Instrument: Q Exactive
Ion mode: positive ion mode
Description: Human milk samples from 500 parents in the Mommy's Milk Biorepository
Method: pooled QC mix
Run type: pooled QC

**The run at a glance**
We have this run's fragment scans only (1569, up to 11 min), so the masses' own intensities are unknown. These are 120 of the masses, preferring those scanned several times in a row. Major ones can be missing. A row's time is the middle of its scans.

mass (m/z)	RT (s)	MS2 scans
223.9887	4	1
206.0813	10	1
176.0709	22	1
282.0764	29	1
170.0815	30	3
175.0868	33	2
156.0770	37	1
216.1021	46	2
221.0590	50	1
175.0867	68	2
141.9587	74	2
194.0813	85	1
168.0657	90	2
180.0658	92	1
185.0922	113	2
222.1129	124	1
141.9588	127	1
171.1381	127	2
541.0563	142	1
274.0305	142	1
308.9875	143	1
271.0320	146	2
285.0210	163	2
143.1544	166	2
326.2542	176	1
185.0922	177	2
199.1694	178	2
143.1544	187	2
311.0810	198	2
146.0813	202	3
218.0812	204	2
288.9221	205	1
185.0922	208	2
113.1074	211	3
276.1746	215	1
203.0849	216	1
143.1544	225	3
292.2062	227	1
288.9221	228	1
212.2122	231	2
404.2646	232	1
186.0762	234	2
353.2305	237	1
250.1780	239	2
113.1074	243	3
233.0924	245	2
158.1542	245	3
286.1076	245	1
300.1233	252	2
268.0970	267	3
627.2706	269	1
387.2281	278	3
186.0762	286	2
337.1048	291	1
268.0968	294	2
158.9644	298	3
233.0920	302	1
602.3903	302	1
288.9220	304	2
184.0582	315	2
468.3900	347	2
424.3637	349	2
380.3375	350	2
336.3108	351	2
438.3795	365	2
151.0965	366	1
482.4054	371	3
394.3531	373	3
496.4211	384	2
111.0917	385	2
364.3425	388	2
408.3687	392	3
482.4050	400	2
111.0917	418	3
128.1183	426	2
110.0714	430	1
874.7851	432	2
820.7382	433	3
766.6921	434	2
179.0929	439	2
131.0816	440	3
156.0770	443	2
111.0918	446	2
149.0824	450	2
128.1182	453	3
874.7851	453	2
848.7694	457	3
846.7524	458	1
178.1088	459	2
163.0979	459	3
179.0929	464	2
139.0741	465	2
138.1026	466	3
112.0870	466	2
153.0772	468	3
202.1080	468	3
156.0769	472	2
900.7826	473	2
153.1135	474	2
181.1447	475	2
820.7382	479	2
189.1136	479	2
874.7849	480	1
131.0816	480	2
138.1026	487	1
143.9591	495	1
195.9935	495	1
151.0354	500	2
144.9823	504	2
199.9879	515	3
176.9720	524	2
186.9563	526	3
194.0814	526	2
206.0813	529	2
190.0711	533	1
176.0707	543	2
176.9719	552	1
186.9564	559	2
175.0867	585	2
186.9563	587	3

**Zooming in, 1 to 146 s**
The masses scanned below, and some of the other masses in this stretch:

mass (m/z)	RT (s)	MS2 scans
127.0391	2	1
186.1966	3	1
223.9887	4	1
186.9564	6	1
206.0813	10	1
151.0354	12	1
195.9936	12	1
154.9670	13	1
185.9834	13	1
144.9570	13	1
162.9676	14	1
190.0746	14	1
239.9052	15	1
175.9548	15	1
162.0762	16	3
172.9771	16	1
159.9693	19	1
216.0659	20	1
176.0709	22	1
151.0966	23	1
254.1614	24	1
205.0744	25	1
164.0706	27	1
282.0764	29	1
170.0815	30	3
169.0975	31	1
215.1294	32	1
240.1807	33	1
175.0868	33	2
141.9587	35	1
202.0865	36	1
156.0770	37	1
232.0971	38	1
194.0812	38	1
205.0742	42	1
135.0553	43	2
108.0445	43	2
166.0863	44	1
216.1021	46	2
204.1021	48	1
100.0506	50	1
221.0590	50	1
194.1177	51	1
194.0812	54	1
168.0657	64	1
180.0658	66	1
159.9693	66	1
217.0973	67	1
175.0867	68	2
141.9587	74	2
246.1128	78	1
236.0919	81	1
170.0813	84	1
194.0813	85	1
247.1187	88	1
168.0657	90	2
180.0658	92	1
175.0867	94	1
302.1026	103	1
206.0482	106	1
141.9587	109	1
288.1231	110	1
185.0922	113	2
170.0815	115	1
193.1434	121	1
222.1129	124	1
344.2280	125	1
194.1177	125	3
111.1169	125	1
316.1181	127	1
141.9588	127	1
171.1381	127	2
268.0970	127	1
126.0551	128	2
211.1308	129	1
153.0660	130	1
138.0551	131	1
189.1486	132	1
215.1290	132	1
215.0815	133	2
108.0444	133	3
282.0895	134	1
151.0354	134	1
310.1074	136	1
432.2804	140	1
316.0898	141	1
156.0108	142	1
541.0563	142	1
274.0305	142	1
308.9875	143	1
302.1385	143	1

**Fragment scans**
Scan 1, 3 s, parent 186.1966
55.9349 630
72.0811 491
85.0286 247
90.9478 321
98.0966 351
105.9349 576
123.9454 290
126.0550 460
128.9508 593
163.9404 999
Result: Tentative composition C10H24N3+. This spectrum alone may not be enough to confirm it. Some main peaks are unassigned, so the spectrum may be mixed.

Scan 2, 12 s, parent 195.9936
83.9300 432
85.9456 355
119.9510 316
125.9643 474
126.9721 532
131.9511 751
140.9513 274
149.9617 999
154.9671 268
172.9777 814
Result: Reads as inorganic or metal-containing ion. Estimated probability 0.80.

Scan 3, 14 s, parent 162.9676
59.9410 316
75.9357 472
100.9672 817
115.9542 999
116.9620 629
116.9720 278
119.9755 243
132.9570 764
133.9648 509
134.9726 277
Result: Reads as inorganic or metal-containing ion. Estimated probability 0.80.

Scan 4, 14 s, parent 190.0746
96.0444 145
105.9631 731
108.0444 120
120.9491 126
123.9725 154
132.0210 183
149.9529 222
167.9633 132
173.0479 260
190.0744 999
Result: Mass differences fit NH3 to 173.0479. Fragments with one fitting formula: 96.0444 C5H6NO+.

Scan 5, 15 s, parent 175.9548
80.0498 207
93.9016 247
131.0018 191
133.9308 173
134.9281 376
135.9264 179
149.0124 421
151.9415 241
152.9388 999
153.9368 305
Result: Reads as inorganic or metal-containing ion. Estimated probability 0.80.

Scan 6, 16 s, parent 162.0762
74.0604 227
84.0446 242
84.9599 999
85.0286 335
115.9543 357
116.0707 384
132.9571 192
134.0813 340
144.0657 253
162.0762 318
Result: The ion is C6H12NO4+. Estimated probability 0.99.
Peaks:
162.0762 precursor
144.0657 C6H10NO3+ loss of H2O
134.0813 C5H12NO3+ loss of CO
116.0707 C5H10NO2+ loss of CH2O2
85.0286 C4H5O2+ loss of C2H7NO2
84.0446 C4H6NO+ loss of C2H6O3
74.0604 C3H8NO+ loss of C3H4O3

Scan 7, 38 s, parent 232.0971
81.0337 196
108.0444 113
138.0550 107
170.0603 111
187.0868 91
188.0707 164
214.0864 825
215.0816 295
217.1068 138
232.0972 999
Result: The ion is C13H14NO3+. Estimated probability 0.99.
Peaks:
232.0972 precursor
214.0864 C13H12NO2+ loss of H2O
188.0707 C11H10NO2+ loss of C2H4O
170.0603 C11H8NO+ loss of C2H6O2
138.0550 C7H8NO2+ loss of C6H6O
108.0444 C6H6NO+
81.0337 C5H5O+

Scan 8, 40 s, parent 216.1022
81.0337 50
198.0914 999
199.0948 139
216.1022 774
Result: Likely formula C13H13NO2 ([M+H]+, ion C13H14NO2+). Estimated probability 0.91.
Peaks:
216.1022 precursor
198.0914 C13H12NO+ loss of H2O
81.0337 C5H5O+

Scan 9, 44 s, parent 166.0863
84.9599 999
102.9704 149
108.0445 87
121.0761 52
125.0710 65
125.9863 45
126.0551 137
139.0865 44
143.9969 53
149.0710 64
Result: The ion is C9H12NO2+. This scan alone may not settle the call. Some main peaks are unassigned, so the spectrum may be mixed.

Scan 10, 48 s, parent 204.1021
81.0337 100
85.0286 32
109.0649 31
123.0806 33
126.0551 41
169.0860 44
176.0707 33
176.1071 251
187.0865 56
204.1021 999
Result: The ion is C12H14NO2+. Estimated probability 0.99.
Peaks:
204.1021 precursor
176.1071 C11H14NO+ loss of CO
176.0707 C10H10NO2+ loss of C2H4
126.0551 C6H8NO2+ loss of C6H6
123.0806 C8H11O+ loss of C4H3NO
109.0649 C7H9O+ loss of C5H5NO
85.0286 C4H5O2+
81.0337 C5H5O+

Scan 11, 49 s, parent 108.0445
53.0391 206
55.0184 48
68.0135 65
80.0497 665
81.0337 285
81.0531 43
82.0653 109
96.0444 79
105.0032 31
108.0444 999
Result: The ion is C6H6NO+. Estimated probability 0.99.
Candidates, with the chance of each:
3-amino-4-hydroxycyclohexa-2,5-dien-1-one, NC1=CC(=O)C=CC1O as [M+H-H2O]+, p=0.09
Pyridine-3-carbaldehyde, O=Cc1cccnc1 as [M+H]+, p=0.05
something else, p=0.86
Peaks:
108.0444 precursor
81.0337 C5H5O+ loss of HCN
80.0497 C5H6N+ loss of CO
68.0135 C3H2NO+ loss of C3H4
55.0184 C3H3O+ loss of C3H3N
53.0391 C4H5+ loss of C2HNO

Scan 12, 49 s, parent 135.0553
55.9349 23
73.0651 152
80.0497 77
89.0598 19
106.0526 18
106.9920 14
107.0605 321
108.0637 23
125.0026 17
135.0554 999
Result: The ion is C7H7N2O+. Estimated probability 1.00.
Peaks:
135.0554 precursor
107.0605 C6H7N2+ loss of CO
80.0497 C5H6N+ loss of C2HNO

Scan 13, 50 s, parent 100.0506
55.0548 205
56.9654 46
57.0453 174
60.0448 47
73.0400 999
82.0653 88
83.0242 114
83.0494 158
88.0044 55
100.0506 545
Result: Likely formula C3H5N3O ([M+H]+, ion C3H6N3O+). Estimated probability 0.98.
Candidates for C3H5N3O [M+H]+, with the chance of each:
cyanomethylurea, N#CCNC(N)=O, p=0.13
5-amino-1H-imidazol-4-ol, Nc1[nH]cnc1O, p=0.07
N=C1OC(=N)C1N (in silico), p=0.06
4-amino-1,3-dihydroimidazol-2-one, Nc1c[nH]c(=O)[nH]1, p=0.05
2,5-dihydro-1H-1,3,5-triazin-6-one, O=C1NC=NCN1, p=0.05
something else, p=0.64
Peaks:
100.0506 precursor
83.0242 C3H3N2O+ loss of NH3
73.0400 C2H5N2O+ loss of HCN
60.0448 C2H6NO+ loss of CN2
57.0453 C2H5N2+ loss of HNCO

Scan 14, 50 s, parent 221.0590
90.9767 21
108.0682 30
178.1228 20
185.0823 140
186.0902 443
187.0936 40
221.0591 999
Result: Likely formula C10H9ClN4 ([M+H]+, ion C10H10ClN4+). Estimated probability 0.92.
Candidates for C10H9ClN4 [M+H]+, with the chance of each:
4-N-(5-chloropyrimidin-2-yl)benzene-1,4-diamine, Nc1ccc(Nc2ncc(Cl)cn2)cc1, p=0.27
Nc1ccc(Nc2nccc(Cl)n2)cc1 (in silico), p=0.12
4-N-(6-chloropyridazin-3-yl)benzene-1,4-diamine, Nc1ccc(Nc2ccc(Cl)nn2)cc1, p=0.03
something else, p=0.58
Peaks:
221.0591 precursor
186.0902 C10H10N4+•
185.0823 C10H9N4+ loss of HCl

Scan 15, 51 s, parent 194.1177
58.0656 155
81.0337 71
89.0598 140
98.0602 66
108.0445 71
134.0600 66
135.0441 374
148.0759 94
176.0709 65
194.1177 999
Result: The ion is C11H16NO2+. Estimated probability 0.99.
Candidates, with the chance of each:
(3-carboxyphenyl)methyl-trimethylazanium, C[N+](C)(C)Cc1cccc(C(=O)O)c1 as [M]+, p=0.21
(4-carboxyphenyl)methyl-trimethylazanium, C[N+](C)(C)Cc1ccc(C(=O)O)cc1 as [M]+, p=0.15
1,3-Benzodioxolylbutanamine, CCC(N)Cc1ccc2c(c1)OCO2 as [M+H]+, p=0.08
C[N+](C)(C)Cc1ccc2c(c1)OCO2 as [M]+ (in silico), p=0.03
something else, p=0.53
Peaks:
194.1177 precursor
148.0759 C9H10NO+ loss of C2H6O
135.0441 C8H7O2+ loss of C3H9N
134.0600 C8H8NO+ loss of C3H8O
108.0445 C6H6NO+ loss of C5H10O
98.0602 C5H8NO+ loss of C6H8O
81.0337 C5H5O+
58.0656 C3H8N+

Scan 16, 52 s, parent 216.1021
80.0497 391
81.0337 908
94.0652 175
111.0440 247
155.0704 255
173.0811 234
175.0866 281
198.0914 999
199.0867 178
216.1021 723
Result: The ion is C13H14NO2+. Estimated probability 0.99.
Peaks:
216.1021 precursor
198.0914 C13H12NO+ loss of H2O
111.0440 C6H7O2+
94.0652 C6H8N+
81.0337 C5H5O+
80.0497 C5H6N+

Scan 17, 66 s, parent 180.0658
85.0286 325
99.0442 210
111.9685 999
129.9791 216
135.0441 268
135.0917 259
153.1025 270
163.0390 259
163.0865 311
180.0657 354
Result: The ion is C9H10NO3+. Estimated probability 0.96.
Peaks:
180.0657 precursor
163.0390 C9H7O3+ loss of NH3
135.0441 C8H7O2+ loss of CH3NO
99.0442 C5H7O2+ loss of C4H3NO
85.0286 C4H5O2+ loss of C5H5NO

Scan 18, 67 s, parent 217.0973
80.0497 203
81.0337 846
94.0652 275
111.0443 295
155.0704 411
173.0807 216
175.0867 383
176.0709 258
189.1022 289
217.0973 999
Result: The ion is C12H13N2O2+. Estimated probability 0.99.
Peaks:
217.0973 precursor
189.1022 C11H13N2O+ loss of CO
176.0709 C10H10NO2+ loss of C2H3N
175.0867 C10H11N2O+ loss of C2H2O
111.0443 C6H7O2+
94.0652 C6H8N+
81.0337 C5H5O+
80.0497 C5H6N+

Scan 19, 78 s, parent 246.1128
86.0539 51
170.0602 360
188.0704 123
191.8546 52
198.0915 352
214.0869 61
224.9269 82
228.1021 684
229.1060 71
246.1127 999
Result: The ion is C14H16NO3+. Estimated probability 1.00.
Peaks:
246.1127 precursor
228.1021 C14H14NO2+ loss of H2O
214.0869 C13H12NO2+ loss of CH4O
198.0915 C13H12NO+ loss of CH4O2
188.0704 C11H10NO2+ loss of C3H6O
170.0602 C11H8NO+ loss of C3H8O2

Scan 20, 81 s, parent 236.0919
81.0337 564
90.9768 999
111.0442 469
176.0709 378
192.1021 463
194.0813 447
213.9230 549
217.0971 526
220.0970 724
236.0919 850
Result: Tentative composition C12H14NO4+. Estimated probability 0.84.
Candidates for C12H13NO4 [M+H]+, with the chance of each:
3,7-dimethoxy-2-methyl-1,4-benzoxazine-4-carbaldehyde, COC1=C(C)Oc2cc(OC)ccc2N1C=O, p=0.13
4-(3-oxo-1,4-benzoxazin-4-yl)butanoic acid, O=C(O)CCCN1C(=O)COc2ccccc21, p=0.03
something else, p=0.84
Peaks:
236.0919 precursor
194.0813 C10H12NO3+ loss of C2H2O
192.1021 C11H14NO2+ loss of CO2
176.0709 C10H10NO2+ loss of C2H4O2
111.0442 C6H7O2+
81.0337 C5H5O+

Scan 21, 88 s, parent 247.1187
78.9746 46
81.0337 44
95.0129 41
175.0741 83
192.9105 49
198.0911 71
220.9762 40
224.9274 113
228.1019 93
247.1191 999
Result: Fragments with one fitting formula: 81.0337 C5H5O+.

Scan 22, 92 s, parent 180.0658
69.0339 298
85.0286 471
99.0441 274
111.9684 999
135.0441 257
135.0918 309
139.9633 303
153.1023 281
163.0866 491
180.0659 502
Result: Mass differences fit CH3NO to 135.0441. Fragments with one fitting formula: 99.0441 C5H7O2+, 85.0286 C4H5O2+, 69.0339 C4H5O+.

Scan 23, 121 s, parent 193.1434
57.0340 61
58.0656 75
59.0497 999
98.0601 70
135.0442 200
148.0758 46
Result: Likely formula C9H20O4 ([M+H]+, ion C9H21O4+). Estimated probability 0.96.
Candidates for C9H20O4 [M+H]+, with the chance of each:
2-[2-(2-hydroxypropoxy)propoxy]propan-1-ol, CC(O)COC(C)COC(C)CO, p=0.34
3-[3-(3-hydroxypropoxy)propoxy]propan-1-ol, OCCCOCCCOCCCO, p=0.28
1-[2-(2-hydroxypropoxy)propoxy]propan-2-ol, CC(O)COCC(C)OCC(C)O, p=0.05
something else, p=0.33
Peaks:
59.0497 C3H7O+
57.0340 C3H5O+

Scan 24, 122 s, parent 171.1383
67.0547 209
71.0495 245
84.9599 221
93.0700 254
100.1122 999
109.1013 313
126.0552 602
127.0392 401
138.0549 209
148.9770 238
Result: The ion is C10H19O2+. This scan alone may not settle the call. Some main peaks are unassigned, so the spectrum may be mixed.

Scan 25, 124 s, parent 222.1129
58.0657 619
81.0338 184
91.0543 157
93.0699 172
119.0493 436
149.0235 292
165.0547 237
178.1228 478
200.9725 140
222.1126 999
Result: Likely formula C12H15NO3 ([M+H]+, ion C12H16NO3+). Estimated probability 0.84.
Peaks:
222.1126 precursor
178.1228 C11H16NO+ loss of CO2
165.0547 C9H9O3+ loss of C3H7N
149.0235 C8H5O3+ loss of C4H11N
119.0493 C8H7O+
93.0699 C7H9+
91.0543 C7H7+
81.0338 C5H5O+
58.0657 C3H8N+

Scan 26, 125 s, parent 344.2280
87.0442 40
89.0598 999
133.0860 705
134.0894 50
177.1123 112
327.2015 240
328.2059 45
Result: heptaethylene glycol, OCCOCCOCCOCCOCCOCCOCCO or a close isomer (C14H30O8, [M+NH4]+). Estimated probability 0.97. Class: Organooxygen compounds.
Candidates for C14H30O8 [M+NH4]+, with the chance of each:
heptaethylene glycol, OCCOCCOCCOCCOCCOCCOCCO, p=0.47
something else, p=0.53
Peaks:
327.2015 C14H31O8+ loss of NH3
177.1123 C8H17O4+
133.0860 C6H13O3+
89.0598 C4H9O2+
87.0442 C4H7O2+

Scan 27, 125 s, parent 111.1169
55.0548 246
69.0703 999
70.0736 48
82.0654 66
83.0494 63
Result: The ion is C8H15+. Estimated probability 1.00.
Peaks:
69.0703 C5H9+ loss of C3H6
55.0548 C4H7+ loss of C4H8

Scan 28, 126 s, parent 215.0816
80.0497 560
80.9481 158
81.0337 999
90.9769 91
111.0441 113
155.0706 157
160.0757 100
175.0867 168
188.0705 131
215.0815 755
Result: The ion is C12H11N2O2+. Estimated probability 0.98.
Peaks:
215.0815 precursor
188.0705 C11H10NO2+ loss of HCN
160.0757 C10H10NO+ loss of C2HNO
111.0441 C6H7O2+
81.0337 C5H5O+
80.0497 C5H6N+

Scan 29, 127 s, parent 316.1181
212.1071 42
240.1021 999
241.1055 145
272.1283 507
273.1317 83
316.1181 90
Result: Tentative composition C17H18NO5+. Estimated probability 0.52.
Peaks:
316.1181 precursor
272.1283 C16H18NO3+ loss of CO2
240.1021 C15H14NO2+ loss of C2H4O3
212.1071 C14H14NO+

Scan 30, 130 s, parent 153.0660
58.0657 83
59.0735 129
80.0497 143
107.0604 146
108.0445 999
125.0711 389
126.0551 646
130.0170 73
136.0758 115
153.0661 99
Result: Likely formula C7H8N2O2 ([M+H]+, ion C7H9N2O2+). Estimated probability 0.85.
Peaks:
153.0661 precursor
126.0551 C6H8NO2+ loss of HCN
125.0711 C6H9N2O+ loss of CO
108.0445 C6H6NO+ loss of CH3NO
107.0604 C6H7N2+ loss of CH2O2
80.0497 C5H6N+ loss of C2H3NO2

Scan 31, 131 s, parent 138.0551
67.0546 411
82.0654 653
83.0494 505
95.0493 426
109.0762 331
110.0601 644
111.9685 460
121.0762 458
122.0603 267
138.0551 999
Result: The ion is C7H8NO2+. Estimated probability 0.99.
Peaks:
138.0551 precursor
110.0601 C6H8NO+ loss of CO
95.0493 C6H7O+ loss of HNCO
83.0494 C5H7O+ loss of C2HNO
82.0654 C5H8N+ loss of C2O2
67.0546 C5H7+ loss of C2HNO2

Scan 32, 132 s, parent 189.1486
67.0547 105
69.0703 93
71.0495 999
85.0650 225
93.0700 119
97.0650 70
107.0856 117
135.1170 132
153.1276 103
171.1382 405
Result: Likely formula C10H20O3 ([M+H]+, ion C10H21O3+). Estimated probability 0.96.
Peaks:
171.1382 C10H19O2+ loss of H2O
153.1276 C10H17O+ loss of 2 H2O
135.1170 C10H15+ loss of 3 H2O
107.0856 C8H11+
97.0650 C6H9O+
93.0700 C7H9+
85.0650 C5H9O+
71.0495 C4H7O+
69.0703 C5H9+
67.0547 C5H7+

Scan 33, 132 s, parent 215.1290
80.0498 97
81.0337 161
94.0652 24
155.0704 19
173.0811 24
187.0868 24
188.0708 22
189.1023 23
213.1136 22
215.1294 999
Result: Mass differences fit C3H6 to 173.0811. Fragments with one fitting formula: 173.0811 C8H13O4+, 155.0704 C8H11O3+, 94.0652 C6H8N+, 81.0337 C5H5O+, 80.0498 C5H6N+.

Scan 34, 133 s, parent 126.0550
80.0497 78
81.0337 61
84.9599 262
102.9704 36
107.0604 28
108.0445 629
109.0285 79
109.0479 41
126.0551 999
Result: Likely formula C6H7NO2 ([M+H]+, ion C6H8NO2+). Estimated probability 0.96.
Candidates for C6H7NO2 [M+H]+, with the chance of each:
4-aminobenzene-1,3-diol, Nc1ccc(O)cc1O, p=0.06
4-Aminocatechol, Nc1ccc(O)c(O)c1, p=0.06
3-aminobenzene-1,2-diol, Nc1cccc(O)c1O, p=0.06
2-aminobenzene-1,3-diol, Nc1c(O)cccc1O, p=0.05
aminohydroquinone, Nc1cc(O)ccc1O, p=0.04
something else, p=0.73
Peaks:
126.0551 precursor
109.0285 C6H5O2+ loss of NH3
108.0445 C6H6NO+ loss of H2O
81.0337 C5H5O+ loss of CH3NO
80.0497 C5H6N+ loss of CH2O2

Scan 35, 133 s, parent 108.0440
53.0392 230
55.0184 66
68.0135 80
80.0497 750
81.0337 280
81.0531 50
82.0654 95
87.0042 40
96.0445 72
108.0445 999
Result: The ion is C6H6NO+. Estimated probability 0.99.
Candidates, with the chance of each:
3-amino-4-hydroxycyclohexa-2,5-dien-1-one, NC1=CC(=O)C=CC1O as [M+H-H2O]+, p=0.18
Pyridine-3-carbaldehyde, O=Cc1cccnc1 as [M+H]+, p=0.05
something else, p=0.77
Peaks:
108.0445 precursor
81.0337 C5H5O+ loss of HCN
80.0497 C5H6N+ loss of CO
68.0135 C3H2NO+ loss of C3H4
55.0184 C3H3O+ loss of C3H3N
53.0392 C4H5+ loss of C2HNO

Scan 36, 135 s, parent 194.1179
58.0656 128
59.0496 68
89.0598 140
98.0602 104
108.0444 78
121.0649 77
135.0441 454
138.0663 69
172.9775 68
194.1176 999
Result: The ion is C11H16NO2+. Estimated probability 0.99.
Candidates, with the chance of each:
(3-carboxyphenyl)methyl-trimethylazanium, C[N+](C)(C)Cc1cccc(C(=O)O)c1 as [M]+, p=0.21
(4-carboxyphenyl)methyl-trimethylazanium, C[N+](C)(C)Cc1ccc(C(=O)O)cc1 as [M]+, p=0.15
1,3-Benzodioxolylbutanamine, CCC(N)Cc1ccc2c(c1)OCO2 as [M+H]+, p=0.08
C[N+](C)(C)Cc1ccc2c(c1)OCO2 as [M]+ (in silico), p=0.03
something else, p=0.53
Peaks:
194.1176 precursor
135.0441 C8H7O2+ loss of C3H9N
121.0649 C8H9O+ loss of C3H7NO
108.0444 C6H6NO+ loss of C5H10O
98.0602 C5H8NO+ loss of C6H8O
59.0496 C3H7O+
58.0656 C3H8N+

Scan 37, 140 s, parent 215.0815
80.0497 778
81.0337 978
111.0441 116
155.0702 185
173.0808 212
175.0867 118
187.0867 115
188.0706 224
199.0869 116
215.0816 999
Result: The ion is C12H11N2O2+. Estimated probability 0.98.
Peaks:
215.0816 precursor
188.0706 C11H10NO2+ loss of HCN
187.0867 C11H11N2O+ loss of CO
111.0441 C6H7O2+
81.0337 C5H5O+
80.0497 C5H6N+

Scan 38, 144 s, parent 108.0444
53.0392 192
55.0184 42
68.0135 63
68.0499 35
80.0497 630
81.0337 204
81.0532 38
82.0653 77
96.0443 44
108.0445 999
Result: The ion is C6H6NO+. Estimated probability 0.99.
Candidates, with the chance of each:
3-amino-4-hydroxycyclohexa-2,5-dien-1-one, NC1=CC(=O)C=CC1O as [M+H-H2O]+, p=0.09
Pyridine-3-carbaldehyde, O=Cc1cccnc1 as [M+H]+, p=0.05
something else, p=0.86
Peaks:
108.0445 precursor
81.0337 C5H5O+ loss of HCN
80.0497 C5H6N+ loss of CO
68.0135 C3H2NO+ loss of C3H4
55.0184 C3H3O+ loss of C3H3N
53.0392 C4H5+ loss of C2HNO

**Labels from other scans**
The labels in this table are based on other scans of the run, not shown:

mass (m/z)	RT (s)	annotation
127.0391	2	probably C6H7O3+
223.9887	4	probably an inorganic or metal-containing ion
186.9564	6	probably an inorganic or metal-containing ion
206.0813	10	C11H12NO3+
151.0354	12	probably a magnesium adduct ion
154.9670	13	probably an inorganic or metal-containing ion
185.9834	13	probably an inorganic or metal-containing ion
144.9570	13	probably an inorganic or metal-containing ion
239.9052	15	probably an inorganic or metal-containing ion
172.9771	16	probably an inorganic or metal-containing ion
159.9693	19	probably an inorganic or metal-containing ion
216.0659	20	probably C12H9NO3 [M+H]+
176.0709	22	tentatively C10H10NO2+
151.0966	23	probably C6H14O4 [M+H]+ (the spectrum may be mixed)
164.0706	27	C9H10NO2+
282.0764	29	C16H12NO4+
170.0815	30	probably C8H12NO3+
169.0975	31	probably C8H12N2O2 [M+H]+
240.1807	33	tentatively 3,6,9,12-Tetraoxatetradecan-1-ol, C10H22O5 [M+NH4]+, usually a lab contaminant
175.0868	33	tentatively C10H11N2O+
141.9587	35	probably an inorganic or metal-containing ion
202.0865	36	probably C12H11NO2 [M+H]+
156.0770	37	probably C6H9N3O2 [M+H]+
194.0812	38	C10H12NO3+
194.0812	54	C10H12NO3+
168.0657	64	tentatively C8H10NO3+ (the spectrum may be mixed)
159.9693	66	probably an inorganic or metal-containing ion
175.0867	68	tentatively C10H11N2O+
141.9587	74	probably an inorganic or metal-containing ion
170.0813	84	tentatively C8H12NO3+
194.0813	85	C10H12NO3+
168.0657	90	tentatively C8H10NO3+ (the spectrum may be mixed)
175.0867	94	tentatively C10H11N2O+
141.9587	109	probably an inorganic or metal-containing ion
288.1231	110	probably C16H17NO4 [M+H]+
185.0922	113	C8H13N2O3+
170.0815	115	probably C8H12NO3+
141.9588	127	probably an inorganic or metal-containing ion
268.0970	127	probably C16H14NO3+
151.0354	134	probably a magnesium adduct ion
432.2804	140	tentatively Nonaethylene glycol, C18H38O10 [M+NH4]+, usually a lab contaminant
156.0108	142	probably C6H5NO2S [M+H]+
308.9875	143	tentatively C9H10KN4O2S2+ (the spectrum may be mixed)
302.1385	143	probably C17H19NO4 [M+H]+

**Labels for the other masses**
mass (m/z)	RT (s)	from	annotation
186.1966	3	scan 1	tentatively C10H24N3+ (the spectrum may be mixed)
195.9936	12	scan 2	probably an inorganic or metal-containing ion
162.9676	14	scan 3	probably an inorganic or metal-containing ion
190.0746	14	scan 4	unknown
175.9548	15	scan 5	probably an inorganic or metal-containing ion
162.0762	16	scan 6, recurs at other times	C6H12NO4+ (perhaps background, or a peak's tail)
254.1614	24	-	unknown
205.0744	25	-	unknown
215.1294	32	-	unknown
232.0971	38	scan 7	C13H14NO3+
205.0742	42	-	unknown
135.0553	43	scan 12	C7H7N2O+
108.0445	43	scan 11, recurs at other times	C6H6NO+ (perhaps background, or a peak's tail)
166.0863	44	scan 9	probably C9H12NO2+ (the spectrum may be mixed)
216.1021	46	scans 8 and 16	probably C13H13NO2 [M+H]+
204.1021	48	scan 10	C12H14NO2+
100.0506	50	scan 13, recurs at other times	probably C3H5N3O [M+H]+ (perhaps background, or a peak's tail)
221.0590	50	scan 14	probably C10H9ClN4 [M+H]+
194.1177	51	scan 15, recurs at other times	C11H16NO2+ (perhaps background, or a peak's tail)
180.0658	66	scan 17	C9H10NO3+
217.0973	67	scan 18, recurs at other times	C12H13N2O2+ (perhaps background, or a peak's tail)
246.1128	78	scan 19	C14H16NO3+
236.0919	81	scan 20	tentatively C12H14NO4+
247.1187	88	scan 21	unknown
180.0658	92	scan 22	unknown
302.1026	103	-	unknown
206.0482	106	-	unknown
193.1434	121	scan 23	probably C9H20O4 [M+H]+
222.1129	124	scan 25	probably C12H15NO3 [M+H]+
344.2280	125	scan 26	heptaethylene glycol or an isomer, C14H30O8 [M+NH4]+, usually a lab contaminant
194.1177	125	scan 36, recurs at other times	C11H16NO2+ (perhaps background, or a peak's tail)
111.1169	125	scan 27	C8H15+
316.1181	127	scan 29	tentatively C17H18NO5+
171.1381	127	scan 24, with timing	probably [M+H-H2O]+ of the molecule that gives 189.1486 (C10H20O3)
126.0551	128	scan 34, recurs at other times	probably C6H7NO2 [M+H]+ (perhaps background, or a peak's tail)
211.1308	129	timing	probably [M+Na]+ of the molecule that gives 189.1486 (C10H20O3)
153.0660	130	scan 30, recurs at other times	probably C7H8N2O2 [M+H]+ (perhaps background, or a peak's tail)
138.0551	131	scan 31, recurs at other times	C7H8NO2+ (perhaps background, or a peak's tail)
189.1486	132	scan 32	probably C10H20O3 [M+H]+
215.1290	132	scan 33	unknown
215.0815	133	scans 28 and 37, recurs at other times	C12H11N2O2+ (perhaps background, or a peak's tail)
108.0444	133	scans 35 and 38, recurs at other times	C6H6NO+ (perhaps background, or a peak's tail)
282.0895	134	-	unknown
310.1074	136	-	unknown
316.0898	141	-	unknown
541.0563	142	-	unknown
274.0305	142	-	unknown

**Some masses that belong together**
- At 132 s, 3 masses probably come from one molecule, C10H20O3: 189.1486 [M+H]+, 211.1308 [M+Na]+ and 171.1381 [M+H-H2O]+.